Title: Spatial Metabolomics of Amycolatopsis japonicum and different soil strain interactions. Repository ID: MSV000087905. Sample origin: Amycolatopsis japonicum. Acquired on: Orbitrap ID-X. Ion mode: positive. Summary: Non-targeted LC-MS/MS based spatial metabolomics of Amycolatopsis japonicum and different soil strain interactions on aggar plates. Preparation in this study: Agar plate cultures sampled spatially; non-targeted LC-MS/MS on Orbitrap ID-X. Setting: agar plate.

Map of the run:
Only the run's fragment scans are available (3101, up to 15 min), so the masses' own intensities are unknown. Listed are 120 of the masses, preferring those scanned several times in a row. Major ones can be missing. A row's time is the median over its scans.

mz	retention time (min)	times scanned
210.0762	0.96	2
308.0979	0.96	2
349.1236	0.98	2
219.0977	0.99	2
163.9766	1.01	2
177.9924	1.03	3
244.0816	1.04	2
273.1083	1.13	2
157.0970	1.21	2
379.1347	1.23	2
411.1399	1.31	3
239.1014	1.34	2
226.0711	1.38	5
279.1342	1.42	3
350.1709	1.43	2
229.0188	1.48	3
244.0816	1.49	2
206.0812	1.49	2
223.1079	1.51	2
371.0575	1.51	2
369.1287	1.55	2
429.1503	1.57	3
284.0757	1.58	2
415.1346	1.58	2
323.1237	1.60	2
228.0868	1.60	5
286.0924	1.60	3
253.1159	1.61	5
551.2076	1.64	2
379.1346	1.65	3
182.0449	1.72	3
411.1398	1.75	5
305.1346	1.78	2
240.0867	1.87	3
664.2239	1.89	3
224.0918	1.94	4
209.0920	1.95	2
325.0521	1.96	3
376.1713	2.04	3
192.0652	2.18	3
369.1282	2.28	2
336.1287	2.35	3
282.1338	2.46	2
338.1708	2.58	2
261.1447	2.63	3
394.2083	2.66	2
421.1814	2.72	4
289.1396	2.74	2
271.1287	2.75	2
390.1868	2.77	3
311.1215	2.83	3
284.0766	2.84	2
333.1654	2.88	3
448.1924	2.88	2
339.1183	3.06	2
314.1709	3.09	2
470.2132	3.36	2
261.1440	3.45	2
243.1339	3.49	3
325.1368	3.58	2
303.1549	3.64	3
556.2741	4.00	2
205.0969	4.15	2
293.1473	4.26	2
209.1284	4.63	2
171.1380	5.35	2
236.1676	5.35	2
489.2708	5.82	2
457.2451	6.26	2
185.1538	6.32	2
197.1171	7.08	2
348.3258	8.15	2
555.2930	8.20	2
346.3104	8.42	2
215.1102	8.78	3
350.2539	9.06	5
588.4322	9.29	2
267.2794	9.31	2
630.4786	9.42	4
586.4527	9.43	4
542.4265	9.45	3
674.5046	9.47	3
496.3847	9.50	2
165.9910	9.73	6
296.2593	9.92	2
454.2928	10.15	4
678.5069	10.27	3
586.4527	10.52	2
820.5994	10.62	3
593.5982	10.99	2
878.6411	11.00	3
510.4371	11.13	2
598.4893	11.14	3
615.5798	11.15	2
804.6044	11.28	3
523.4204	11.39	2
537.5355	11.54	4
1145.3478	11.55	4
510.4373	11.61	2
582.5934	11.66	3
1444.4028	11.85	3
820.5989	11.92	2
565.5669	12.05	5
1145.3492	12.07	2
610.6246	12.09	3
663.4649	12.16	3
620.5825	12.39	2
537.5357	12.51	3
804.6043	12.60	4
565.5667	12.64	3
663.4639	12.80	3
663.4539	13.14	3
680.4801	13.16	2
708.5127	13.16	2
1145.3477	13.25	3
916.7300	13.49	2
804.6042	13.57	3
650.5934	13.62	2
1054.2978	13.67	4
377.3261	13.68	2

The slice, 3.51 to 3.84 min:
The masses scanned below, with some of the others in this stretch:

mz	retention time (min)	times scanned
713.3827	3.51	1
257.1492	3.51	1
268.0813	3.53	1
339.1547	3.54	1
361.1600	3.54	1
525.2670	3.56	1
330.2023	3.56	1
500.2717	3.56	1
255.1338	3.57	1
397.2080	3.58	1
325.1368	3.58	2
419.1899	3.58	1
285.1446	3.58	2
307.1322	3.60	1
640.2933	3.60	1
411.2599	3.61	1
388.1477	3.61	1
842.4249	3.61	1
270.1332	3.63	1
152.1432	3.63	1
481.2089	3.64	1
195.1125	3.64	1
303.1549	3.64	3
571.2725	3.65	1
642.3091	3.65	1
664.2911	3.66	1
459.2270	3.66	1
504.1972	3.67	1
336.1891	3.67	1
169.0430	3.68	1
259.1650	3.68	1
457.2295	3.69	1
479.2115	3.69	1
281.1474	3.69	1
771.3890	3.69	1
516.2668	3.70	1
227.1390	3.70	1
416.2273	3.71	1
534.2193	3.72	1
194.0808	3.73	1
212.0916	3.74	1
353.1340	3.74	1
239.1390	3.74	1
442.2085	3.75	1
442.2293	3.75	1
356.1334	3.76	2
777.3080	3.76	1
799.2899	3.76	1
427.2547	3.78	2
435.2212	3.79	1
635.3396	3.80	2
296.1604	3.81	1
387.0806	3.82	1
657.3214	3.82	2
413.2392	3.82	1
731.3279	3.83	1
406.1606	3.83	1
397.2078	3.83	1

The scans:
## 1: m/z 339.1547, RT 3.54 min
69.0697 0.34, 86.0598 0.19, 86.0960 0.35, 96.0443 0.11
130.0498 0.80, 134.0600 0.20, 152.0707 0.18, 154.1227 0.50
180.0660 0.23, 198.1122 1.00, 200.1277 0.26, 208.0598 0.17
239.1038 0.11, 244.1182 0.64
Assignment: Best ion formula, uncertain: C16H23N2O6+.
Fragment ions: m/z 69.0697 C5H9+; m/z 86.0598 C4H8NO+; m/z 86.0960 C5H12N+; m/z 96.0443 C5H6NO+; m/z 130.0498 C5H8NO3+; m/z 134.0600 C8H8NO+; m/z 152.0707 C8H10NO2+; m/z 154.1227 C9H16NO+; m/z 180.0660 C9H10NO3+; m/z 198.1122 C10H16NO3+; m/z 200.1277 C10H18NO3+; m/z 208.0598 C10H10NO4+; m/z 244.1182 C11H18NO5+ (C5H5NO lost)

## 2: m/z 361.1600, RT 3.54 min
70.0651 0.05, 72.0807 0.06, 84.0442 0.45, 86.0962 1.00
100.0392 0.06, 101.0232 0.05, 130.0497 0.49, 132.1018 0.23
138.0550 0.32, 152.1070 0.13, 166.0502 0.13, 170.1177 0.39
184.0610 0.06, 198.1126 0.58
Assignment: Ion C15H25N2O8+, likely [M+H]+ of C15H24N2O8; structure open. Class: Carboxylic acids and derivatives.
Fragment ions: m/z 70.0651 C4H8N+; m/z 72.0807 C4H10N+; m/z 84.0442 C4H6NO+; m/z 86.0962 C5H12N+; m/z 100.0392 C4H6NO2+; m/z 101.0232 C4H5O3+; m/z 130.0497 C5H8NO3+; m/z 132.1018 C6H14NO2+; m/z 138.0550 C7H8NO2+; m/z 152.1070 C9H14NO+; m/z 166.0502 C8H8NO3+; m/z 170.1177 C9H16NO2+; m/z 184.0610 C8H10NO4+; m/z 198.1126 C10H16NO3+
Chance of each structure for C15H24N2O8 [M+H]+: CC(C)CC(NC(=O)CCC(NC(=O)CCC(=O)O)C(=O)O)C(=O)O (in silico) (8%); CCC(C)C(NC(=O)CCC(NC(=O)CCC(=O)O)C(=O)O)C(=O)O (in silico) (3%); none of these (89%)

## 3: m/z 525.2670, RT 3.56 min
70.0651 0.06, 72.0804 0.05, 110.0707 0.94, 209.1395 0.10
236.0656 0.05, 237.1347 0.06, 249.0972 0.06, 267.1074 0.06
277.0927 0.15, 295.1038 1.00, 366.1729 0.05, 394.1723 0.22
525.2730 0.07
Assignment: Ion C23H37N6O8+, likely [M+H]+ of C23H36N6O8; structure open.
Fragment ions: m/z 70.0651 C4H8N+; m/z 72.0804 C4H10N+; m/z 110.0707 C5H8N3+; m/z 209.1395 C10H17N4O+; m/z 236.0656 C10H10N3O4+; m/z 237.1347 C11H17N4O2+; m/z 277.0927 C12H13N4O4+; m/z 295.1038 C12H15N4O5+; m/z 394.1723 C17H24N5O6+
Chance of each structure for C23H36N6O8 [M+H]+: CC(C)CC(NC(=O)C(NC(=O)C(Cc1cnc[nH]1)NC(=O)C(CCC(=O)O)NC=O)C(C)C)C(=O)O (in silico) (14%); none of these (86%)

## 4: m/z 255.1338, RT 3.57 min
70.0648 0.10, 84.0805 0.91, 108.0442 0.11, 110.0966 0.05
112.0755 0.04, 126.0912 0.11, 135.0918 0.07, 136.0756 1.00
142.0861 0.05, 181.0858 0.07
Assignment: Best ion formula, uncertain: C12H19N2O4+.
Fragment ions: m/z 70.0648 C4H8N+; m/z 84.0805 C5H10N+; m/z 108.0442 C6H6NO+; m/z 110.0966 C7H12N+; m/z 112.0755 C6H10NO+; m/z 126.0912 C7H12NO+; m/z 135.0918 C8H11N2+; m/z 136.0756 C8H10NO+; m/z 142.0861 C7H12NO2+; m/z 181.0858 C10H13O3+ (C2H6N2O lost)

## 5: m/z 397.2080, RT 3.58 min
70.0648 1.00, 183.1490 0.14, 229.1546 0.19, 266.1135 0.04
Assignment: Ion C18H29N4O6+, likely [M+H]+ of C18H28N4O6; structure open.
Fragment ions: m/z 70.0648 C4H8N+; m/z 183.1490 C10H19N2O+; m/z 229.1546 C11H21N2O3+; m/z 266.1135 C12H16N3O4+
Chance of each structure for C18H28N4O6 [M+H]+: CCC(C)C(NC(=O)C1CCCN1C(=O)CNC(=O)C1CCC(=O)N1)C(=O)O (in silico) (11%); CC(C)CC(NC(=O)C1CCCN1C(=O)CNC(=O)C1CCC(=O)N1)C(=O)O (in silico) (3%); none of these (86%)

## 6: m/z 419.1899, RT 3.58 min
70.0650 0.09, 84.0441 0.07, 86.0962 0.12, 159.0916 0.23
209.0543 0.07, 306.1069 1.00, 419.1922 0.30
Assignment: Appears at about the same time as scan 5, and the two masses fit one molecule, C18H28N4O6, as [M+H]+ there and [M+Na]+ here. So this ion is probably C18H28N4NaO6+.
Fragment ions: m/z 70.0650 C4H8N+; m/z 84.0441 C4H6NO+; m/z 86.0962 C5H12N+; m/z 159.0916 C10H11N2+; m/z 419.1922 precursor
Chance of each structure for C18H28N4O6 [M+Na]+: CCC(C)C(NC(=O)C1CCCN1C(=O)CNC(=O)C1CCC(=O)N1)C(=O)O (in silico) (10%); CC(C)CC(NC(=O)C1CCCN1C(=O)CNC(=O)C1CCC(=O)N1)C(=O)O (in silico) (4%); none of these (86%)

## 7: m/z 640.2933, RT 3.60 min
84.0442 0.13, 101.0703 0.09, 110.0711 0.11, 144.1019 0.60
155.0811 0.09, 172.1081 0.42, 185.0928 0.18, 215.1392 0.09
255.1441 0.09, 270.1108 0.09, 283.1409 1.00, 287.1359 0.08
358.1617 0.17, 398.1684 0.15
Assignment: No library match. No formula scored well. Small ions: 172.1081 C7H14N3O2+, 155.0811 C7H11N2O2+, 144.1019 C7H14NO2+, 110.0711 C5H8N3+, 101.0703 C4H9N2O+, 84.0442 C4H6NO+.

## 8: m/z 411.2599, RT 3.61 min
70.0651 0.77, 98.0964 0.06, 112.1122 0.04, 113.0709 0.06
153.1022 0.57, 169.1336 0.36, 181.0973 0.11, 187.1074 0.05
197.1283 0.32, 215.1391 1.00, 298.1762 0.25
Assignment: Ion C20H35N4O5+, likely [M+H]+ of C20H34N4O5; structure open. Class: Polypeptides.
Fragment ions: m/z 70.0651 C4H8N+; m/z 98.0964 C6H12N+; m/z 112.1122 C7H14N+; m/z 113.0709 C5H9N2O+; m/z 153.1022 C8H13N2O+; m/z 169.1336 C9H17N2O+; m/z 181.0973 C9H13N2O2+; m/z 187.1074 C8H15N2O3+; m/z 197.1283 C10H17N2O2+; m/z 215.1391 C10H19N2O3+; m/z 298.1762 C14H24N3O4+

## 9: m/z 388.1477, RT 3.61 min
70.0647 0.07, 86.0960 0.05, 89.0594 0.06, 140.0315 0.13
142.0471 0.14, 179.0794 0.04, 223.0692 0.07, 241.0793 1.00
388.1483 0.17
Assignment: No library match. Tentative formulas, best first: C17H23N3NaO6+ 0.23. Small ions: 89.0594 C4H9O2+, 86.0960 C5H12N+, 70.0647 C4H8N+.

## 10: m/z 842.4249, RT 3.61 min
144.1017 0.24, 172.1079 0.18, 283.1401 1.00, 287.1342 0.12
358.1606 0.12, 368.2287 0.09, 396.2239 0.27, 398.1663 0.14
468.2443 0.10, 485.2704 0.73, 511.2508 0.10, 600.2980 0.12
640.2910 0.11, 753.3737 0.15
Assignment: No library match. No formula scored well. Small ions: 172.1079 C7H14N3O2+, 144.1017 C7H14NO2+.

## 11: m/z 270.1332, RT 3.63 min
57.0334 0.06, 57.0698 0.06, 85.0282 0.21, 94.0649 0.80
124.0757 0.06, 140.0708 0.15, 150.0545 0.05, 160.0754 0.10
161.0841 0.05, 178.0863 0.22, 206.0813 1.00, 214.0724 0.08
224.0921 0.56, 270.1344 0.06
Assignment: Best ion formula, uncertain: C13H20NO5+.
Fragment ions: m/z 57.0334 C3H5O+; m/z 57.0698 C4H9+; m/z 85.0282 C4H5O2+; m/z 94.0649 C6H8N+; m/z 124.0757 C7H10NO+; m/z 140.0708 C7H10NO2+; m/z 150.0545 C8H8NO2+; m/z 160.0754 C10H10NO+; m/z 178.0863 C10H12NO2+ (C3H8O3 lost); m/z 206.0813 C11H12NO3+; m/z 224.0921 C11H14NO4+ (C2H6O lost); m/z 270.1344 precursor
Chance of each structure for C13H19NO5 [M+H]+: CCOC(CC(=O)O)CN1C(=O)C2CCC(C2)C1=O (17%); CCOC(CC(=O)O)CN1C(=O)C2C(C1=O)C2(C)C (5%); none of these (78%)

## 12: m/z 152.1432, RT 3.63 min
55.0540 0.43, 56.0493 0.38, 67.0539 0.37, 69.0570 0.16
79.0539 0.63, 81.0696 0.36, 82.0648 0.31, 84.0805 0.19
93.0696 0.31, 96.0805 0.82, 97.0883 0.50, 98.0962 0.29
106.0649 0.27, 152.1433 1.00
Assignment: Composition C10H18N+; not identified further.
Fragment ions: m/z 55.0540 C4H7+ (C6H11N lost); m/z 56.0493 C3H6N+ (C7H12 lost); m/z 67.0539 C5H7+ (C5H11N lost); m/z 79.0539 C6H7+ (C4H11N lost); m/z 81.0696 C6H9+ (C4H9N lost); m/z 82.0648 C5H8N+ (C5H10 lost); m/z 84.0805 C5H10N+ (C5H8 lost); m/z 93.0696 C7H9+ (C3H9N lost); m/z 96.0805 C6H10N+ (C4H8 lost); m/z 98.0962 C6H12N+ (C4H6 lost); m/z 152.1433 precursor

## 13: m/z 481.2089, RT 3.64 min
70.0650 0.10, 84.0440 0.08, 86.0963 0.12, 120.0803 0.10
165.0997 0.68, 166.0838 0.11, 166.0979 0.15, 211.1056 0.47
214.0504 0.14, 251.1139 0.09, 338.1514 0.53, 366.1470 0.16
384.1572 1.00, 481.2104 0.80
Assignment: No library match. No formula scored well. Small ions: 120.0803 C8H10N+, 86.0963 C5H12N+, 84.0440 C4H6NO+, 70.0650 C4H8N+.

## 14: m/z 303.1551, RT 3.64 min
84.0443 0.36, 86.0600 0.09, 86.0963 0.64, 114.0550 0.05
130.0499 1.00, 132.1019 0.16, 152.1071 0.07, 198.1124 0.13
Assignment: Ion C13H23N2O6+, likely [M+H]+ of C13H22N2O6; structure open. Class: Carboxylic acids and derivatives.
Fragment ions: m/z 84.0443 C4H6NO+; m/z 86.0600 C4H8NO+; m/z 86.0963 C5H12N+; m/z 114.0550 C5H8NO2+; m/z 130.0499 C5H8NO3+; m/z 132.1019 C6H14NO2+; m/z 152.1071 C9H14NO+; m/z 198.1124 C10H16NO3+
Chance of each structure for C13H22N2O6 [M+H]+: CC(=O)NC(CCC(=O)NC(CC(C)C)C(=O)O)C(=O)O (in silico) (19%); none of these (81%)

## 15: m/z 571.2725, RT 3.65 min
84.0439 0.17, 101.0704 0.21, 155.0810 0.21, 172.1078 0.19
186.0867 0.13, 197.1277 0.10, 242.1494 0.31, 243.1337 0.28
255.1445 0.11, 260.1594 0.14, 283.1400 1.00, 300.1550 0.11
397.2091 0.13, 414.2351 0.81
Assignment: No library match. Tentative formulas, best first: C24H39N6O10+ 0.18. Small ions: 172.1078 C7H14N3O2+, 155.0810 C7H11N2O2+, 101.0704 C4H9N2O+, 84.0439 C4H6NO+. Commonly read as 84.0439 (glutamate or glutamine fragment), though other structures fit.

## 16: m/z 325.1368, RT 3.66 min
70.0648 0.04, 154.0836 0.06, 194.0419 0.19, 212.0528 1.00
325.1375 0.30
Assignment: Appears at about the same time as scan 14, and the two masses fit one molecule, C13H22N2O6, as [M+H]+ there and [M+Na]+ here. The ion is then C13H22N2NaO6+.
Fragment ions: m/z 70.0648 C4H8N+; m/z 154.0836 C6H13NNaO2+; m/z 194.0419 C7H9NNaO4+; m/z 212.0528 C7H11NNaO5+; m/z 325.1375 precursor

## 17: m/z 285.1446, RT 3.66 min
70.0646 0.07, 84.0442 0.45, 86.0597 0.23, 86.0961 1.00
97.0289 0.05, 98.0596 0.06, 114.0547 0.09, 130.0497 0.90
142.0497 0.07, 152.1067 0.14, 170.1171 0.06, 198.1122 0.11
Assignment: Appears at about the same time as scan 14, and the two masses fit one molecule, C13H22N2O6, as [M+H]+ there and [M+H-H2O]+ here. That would make the ion C13H21N2O5+.
Fragment ions: m/z 70.0646 C4H8N+; m/z 84.0442 C4H6NO+; m/z 86.0597 C4H8NO+; m/z 86.0961 C5H12N+; m/z 97.0289 C5H5O2+; m/z 98.0596 C5H8NO+; m/z 114.0547 C5H8NO2+; m/z 130.0497 C5H8NO3+; m/z 142.0497 C6H8NO3+; m/z 152.1067 C9H14NO+; m/z 170.1171 C9H16NO2+; m/z 198.1122 C10H16NO3+ (C3H5NO2 lost)
Chance of each structure for C13H22N2O6 [M+H-H2O]+: CC(=O)NC(CCC(=O)NC(CC(C)C)C(=O)O)C(=O)O (in silico) (16%); none of these (84%)

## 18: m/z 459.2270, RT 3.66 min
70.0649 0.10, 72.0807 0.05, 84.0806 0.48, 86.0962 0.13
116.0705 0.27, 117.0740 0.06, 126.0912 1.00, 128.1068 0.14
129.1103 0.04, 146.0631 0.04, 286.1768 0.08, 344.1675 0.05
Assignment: Best ion formula, uncertain: C20H35N4O6S+. Another ion of the same compound would help confirm this.
Fragment ions: m/z 70.0649 C4H8N+; m/z 72.0807 C4H10N+; m/z 84.0806 C5H10N+; m/z 86.0962 C5H12N+; m/z 116.0705 C5H10NO2+; m/z 126.0912 C7H12NO+; m/z 128.1068 C7H14NO+; m/z 146.0631 C6H12NOS+

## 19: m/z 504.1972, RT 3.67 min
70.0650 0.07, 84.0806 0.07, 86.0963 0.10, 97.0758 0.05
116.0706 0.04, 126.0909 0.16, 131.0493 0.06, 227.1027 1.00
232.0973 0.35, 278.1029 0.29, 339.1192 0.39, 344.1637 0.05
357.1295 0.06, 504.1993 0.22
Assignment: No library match. Tentative formulas, best first: C24H30N3O9+ 0.52. The first would be C24H29N3O9 as [M+H]+. If C24H30N3O9+: assigned ions: 357.1295 C15H21N2O8+, 344.1637 C23H22NO2+, 339.1192 C15H19N2O7+, 278.1029 C14H16NO5+, 232.0973 C13H14NO3+, 227.1027 C10H15N2O4+, 131.0493 C9H7O+, 126.0909 C7H12NO+, 116.0706 C5H10NO2+, 97.0758 C5H9N2+, 86.0963 C5H12N+, 84.0806 C5H10N+, 70.0650 C4H8N+.

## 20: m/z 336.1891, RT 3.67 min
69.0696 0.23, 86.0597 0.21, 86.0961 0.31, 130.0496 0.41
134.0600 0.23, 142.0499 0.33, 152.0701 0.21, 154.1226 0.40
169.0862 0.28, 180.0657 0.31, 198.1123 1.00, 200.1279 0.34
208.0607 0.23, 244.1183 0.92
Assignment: Ion C15H27N3NaO4+, likely [M+Na]+ of C15H27N3O4; structure open. Another ion of the same compound would help confirm this.
Fragment ions: m/z 69.0696 C5H9+; m/z 86.0597 C4H8NO+; m/z 86.0961 C5H12N+; m/z 130.0496 C5H8NO3+; m/z 134.0600 C8H8NO+; m/z 142.0499 C6H8NO3+; m/z 152.0701 C8H10NO2+; m/z 154.1226 C9H16NO+; m/z 169.0862 C9H13O3+; m/z 180.0657 C9H10NO3+; m/z 198.1123 C10H16NO3+; m/z 200.1279 C10H18NO3+

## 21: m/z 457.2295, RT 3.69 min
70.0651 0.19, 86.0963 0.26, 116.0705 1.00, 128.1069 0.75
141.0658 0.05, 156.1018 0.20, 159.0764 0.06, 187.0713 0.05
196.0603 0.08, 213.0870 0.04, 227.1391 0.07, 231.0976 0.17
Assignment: Best ion formula, uncertain: C20H33N4O8+.
Fragment ions: m/z 70.0651 C4H8N+; m/z 86.0963 C5H12N+; m/z 116.0705 C5H10NO2+; m/z 128.1069 C7H14NO+; m/z 141.0658 C6H9N2O2+; m/z 156.1018 C8H14NO2+; m/z 159.0764 C6H11N2O3+; m/z 187.0713 C7H11N2O4+; m/z 196.0603 C9H10NO4+; m/z 213.0870 C9H13N2O4+; m/z 227.1391 C11H19N2O3+; m/z 231.0976 C9H15N2O5+

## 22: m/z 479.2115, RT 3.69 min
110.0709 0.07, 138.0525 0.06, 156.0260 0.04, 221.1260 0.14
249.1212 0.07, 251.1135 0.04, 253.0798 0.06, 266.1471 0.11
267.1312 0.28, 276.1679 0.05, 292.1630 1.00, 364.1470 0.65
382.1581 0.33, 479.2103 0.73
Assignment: Ion C20H32N4NaO8+, likely [M+Na]+ of C20H32N4O8; structure open.
Fragment ions: m/z 110.0709 C5H8N3+; m/z 138.0525 C5H9NNaO2+; m/z 156.0260 C4H7NNaO4+; m/z 221.1260 C10H18N2NaO2+; m/z 249.1212 C11H18N2NaO3+; m/z 251.1135 C11H15N4O3+; m/z 253.0798 C9H14N2NaO5+; m/z 266.1471 C11H21N3NaO3+; m/z 267.1312 C11H20N2NaO4+; m/z 276.1679 C13H23N3NaO2+; m/z 292.1630 C13H23N3NaO3+; m/z 364.1470 C15H23N3NaO6+; m/z 382.1581 C15H25N3NaO7+ (C5H7NO lost); m/z 479.2103 precursor

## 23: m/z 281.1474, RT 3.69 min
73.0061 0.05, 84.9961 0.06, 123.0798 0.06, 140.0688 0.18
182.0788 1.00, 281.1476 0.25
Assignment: Composition C12H22N2NaO4+; not identified further.
Fragment ions: m/z 123.0798 C8H11O+; m/z 140.0688 C5H11NNaO2+; m/z 182.0788 C7H13NNaO3+ (C5H9NO lost); m/z 281.1476 precursor

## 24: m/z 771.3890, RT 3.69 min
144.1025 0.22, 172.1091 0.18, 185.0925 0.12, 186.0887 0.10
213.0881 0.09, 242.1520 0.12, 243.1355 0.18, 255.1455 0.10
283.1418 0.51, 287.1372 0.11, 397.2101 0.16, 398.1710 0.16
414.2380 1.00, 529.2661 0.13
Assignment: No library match. No formula scored well.

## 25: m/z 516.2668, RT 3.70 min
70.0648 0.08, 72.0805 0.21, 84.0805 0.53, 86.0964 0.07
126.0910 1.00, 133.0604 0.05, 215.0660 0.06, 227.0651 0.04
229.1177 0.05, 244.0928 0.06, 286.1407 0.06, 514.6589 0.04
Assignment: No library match. No formula scored well. Small ions: 126.0910 C7H12NO+, 86.0964 C5H12N+, 84.0805 C5H10N+, 72.0805 C4H10N+, 70.0648 C4H8N+. Commonly read as 84.0805 (lysine or pipecolate immonium), though other structures fit.

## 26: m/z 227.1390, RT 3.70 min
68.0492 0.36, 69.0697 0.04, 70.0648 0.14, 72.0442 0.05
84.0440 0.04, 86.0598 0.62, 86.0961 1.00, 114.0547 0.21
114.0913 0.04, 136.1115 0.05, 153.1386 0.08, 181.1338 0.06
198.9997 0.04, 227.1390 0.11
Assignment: [M+H]+ of C11H18N2O3. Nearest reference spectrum cyclo(L-Leu-L-4-Hyp), CC(C)CC1NC(=O)C2CC(O)CN2C1=O; the fit is partial, so an isomer is as likely. Compound class: Organic acids and derivatives > Carboxylic acids and derivatives.
Fragment ions: m/z 68.0492 C4H6N+; m/z 69.0697 C5H9+; m/z 70.0648 C4H8N+; m/z 72.0442 C3H6NO+; m/z 86.0598 C4H8NO+; m/z 86.0961 C5H12N+; m/z 114.0547 C5H8NO2+; m/z 114.0913 C6H12NO+; m/z 136.1115 C9H14N+ (C2H5NO3 lost); m/z 153.1386 C9H17N2+ (C2H2O3 lost); m/z 181.1338 C10H17N2O+ (CH2O2 lost); m/z 227.1390 precursor

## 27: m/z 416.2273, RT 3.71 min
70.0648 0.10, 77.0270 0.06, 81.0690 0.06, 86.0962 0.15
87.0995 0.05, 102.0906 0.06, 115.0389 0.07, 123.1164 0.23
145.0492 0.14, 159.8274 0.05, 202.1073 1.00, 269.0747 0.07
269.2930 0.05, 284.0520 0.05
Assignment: Ion C20H34NO8+, likely [M+H]+ of C20H33NO8; structure open. This scan alone may not settle the call.
Fragment ions: m/z 70.0648 C4H8N+; m/z 81.0690 C6H9+; m/z 86.0962 C5H12N+; m/z 102.0906 C5H12NO+; m/z 115.0389 C5H7O3+; m/z 123.1164 C9H15+; m/z 145.0492 C6H9O4+; m/z 202.1073 C9H16NO4+
Chance of each structure for C20H33NO8 [M+H]+: COC(=O)CCC(=O)OCCN1C(C)(C)CC(OC(=O)CCC(=O)O)CC1(C)C (in silico) (10%); none of these (90%)

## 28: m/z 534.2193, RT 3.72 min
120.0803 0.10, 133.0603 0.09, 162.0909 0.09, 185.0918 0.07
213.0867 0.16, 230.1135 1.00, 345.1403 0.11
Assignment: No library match. No formula scored well. Small ions: 120.0803 C8H10N+.

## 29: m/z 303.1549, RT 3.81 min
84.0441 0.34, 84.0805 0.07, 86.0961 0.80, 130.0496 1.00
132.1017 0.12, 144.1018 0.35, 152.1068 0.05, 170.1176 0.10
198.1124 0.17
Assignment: Ion C13H23N2O6+, likely [M+H]+ of C13H22N2O6; structure open. Class: Carboxylic acids and derivatives.
Fragment ions: m/z 84.0441 C4H6NO+; m/z 84.0805 C5H10N+; m/z 86.0961 C5H12N+; m/z 130.0496 C5H8NO3+; m/z 132.1017 C6H14NO2+; m/z 144.1018 C7H14NO2+; m/z 152.1068 C9H14NO+; m/z 170.1176 C9H16NO2+; m/z 198.1124 C10H16NO3+
Chance of each structure for C13H22N2O6 [M+H]+: CC(=O)NC(CCC(=O)NC(CC(C)C)C(=O)O)C(=O)O (in silico) (19%); none of these (81%)

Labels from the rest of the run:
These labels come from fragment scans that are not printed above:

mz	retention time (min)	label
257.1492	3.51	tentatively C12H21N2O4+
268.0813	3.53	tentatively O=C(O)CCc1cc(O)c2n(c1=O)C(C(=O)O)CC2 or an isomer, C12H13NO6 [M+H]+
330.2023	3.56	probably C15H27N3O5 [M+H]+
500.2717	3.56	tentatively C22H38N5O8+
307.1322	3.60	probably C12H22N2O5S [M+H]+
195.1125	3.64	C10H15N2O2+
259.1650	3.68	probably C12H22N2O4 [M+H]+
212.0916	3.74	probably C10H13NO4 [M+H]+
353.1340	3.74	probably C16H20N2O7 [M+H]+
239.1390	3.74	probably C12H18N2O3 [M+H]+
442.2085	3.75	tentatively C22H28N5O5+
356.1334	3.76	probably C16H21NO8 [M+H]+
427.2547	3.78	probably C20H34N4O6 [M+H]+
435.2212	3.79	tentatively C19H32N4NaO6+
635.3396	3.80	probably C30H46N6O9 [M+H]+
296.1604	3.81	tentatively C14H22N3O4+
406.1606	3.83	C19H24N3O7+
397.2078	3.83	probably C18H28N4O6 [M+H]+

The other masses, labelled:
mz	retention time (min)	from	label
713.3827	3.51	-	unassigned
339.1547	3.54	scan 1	tentatively C16H23N2O6+
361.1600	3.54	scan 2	probably C15H24N2O8 [M+H]+
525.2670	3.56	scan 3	probably C23H36N6O8 [M+H]+
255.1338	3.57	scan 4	tentatively C12H19N2O4+
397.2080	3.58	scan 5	probably C18H28N4O6 [M+H]+
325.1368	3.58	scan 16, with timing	probably [M+Na]+ of the molecule that gives 303.1549 (C13H22N2O6)
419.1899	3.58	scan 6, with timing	probably [M+Na]+ of the molecule that gives 397.2080 (C18H28N4O6)
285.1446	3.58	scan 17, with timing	probably [M+H-H2O]+ of the molecule that gives 303.1549 (C13H22N2O6)
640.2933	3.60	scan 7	unassigned
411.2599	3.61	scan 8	probably C20H34N4O5 [M+H]+
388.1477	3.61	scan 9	unassigned
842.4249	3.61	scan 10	unassigned
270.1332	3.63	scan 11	tentatively C13H20NO5+
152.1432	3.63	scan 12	C10H18N+
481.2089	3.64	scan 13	unassigned
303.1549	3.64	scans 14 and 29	probably C13H22N2O6 [M+H]+
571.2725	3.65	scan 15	unassigned
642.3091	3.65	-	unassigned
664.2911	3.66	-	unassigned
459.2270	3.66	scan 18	tentatively C20H35N4O6S+
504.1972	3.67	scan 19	unassigned
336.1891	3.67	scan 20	probably C15H27N3O4 [M+Na]+
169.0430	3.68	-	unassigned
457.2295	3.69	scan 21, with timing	probably [M+H]+ of the molecule that gives 479.2115 (C20H32N4O8)
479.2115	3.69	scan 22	probably C20H32N4O8 [M+Na]+
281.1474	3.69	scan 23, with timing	probably [M+Na]+ of the molecule that gives 259.1650 (C12H22N2O4)
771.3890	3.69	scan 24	unassigned
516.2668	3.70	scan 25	unassigned
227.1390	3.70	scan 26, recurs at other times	tentatively cyclo(L-Leu-L-4-Hyp) or an isomer, C11H18N2O3 [M+H]+ (perhaps background, or a peak's tail)
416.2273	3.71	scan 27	probably C20H33NO8 [M+H]+
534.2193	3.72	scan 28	unassigned
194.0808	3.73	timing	probably [M+H-H2O]+ of the molecule that gives 212.0916 (C10H13NO4)
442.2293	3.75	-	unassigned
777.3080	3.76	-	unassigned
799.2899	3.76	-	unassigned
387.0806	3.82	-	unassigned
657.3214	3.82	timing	probably [M+Na]+ of the molecule that gives 635.3396 (C30H46N6O9)
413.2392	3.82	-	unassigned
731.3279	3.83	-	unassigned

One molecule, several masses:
- At 3.58 min, 2 masses probably come from one molecule, C18H28N4O6: 397.2080 [M+H]+ and 419.1899 [M+Na]+.
- At 3.64 min, 3 masses probably come from one molecule, C13H22N2O6: 303.1549 [M+H]+, 325.1368 [M+Na]+ and 285.1446 [M+H-H2O]+.
- At 3.68 min, 2 masses probably come from one molecule, C12H22N2O4: 259.1650 [M+H]+ and 281.1474 [M+Na]+.
- At 3.69 min, 2 masses probably come from one molecule, C20H32N4O8: 479.2115 [M+Na]+ and 457.2295 [M+H]+.
- At 3.74 min, 2 masses probably come from one molecule, C10H13NO4: 212.0916 [M+H]+ and 194.0808 [M+H-H2O]+.
- At 3.80 min, 2 masses probably come from one molecule, C30H46N6O9: 635.3396 [M+H]+ and 657.3214 [M+Na]+.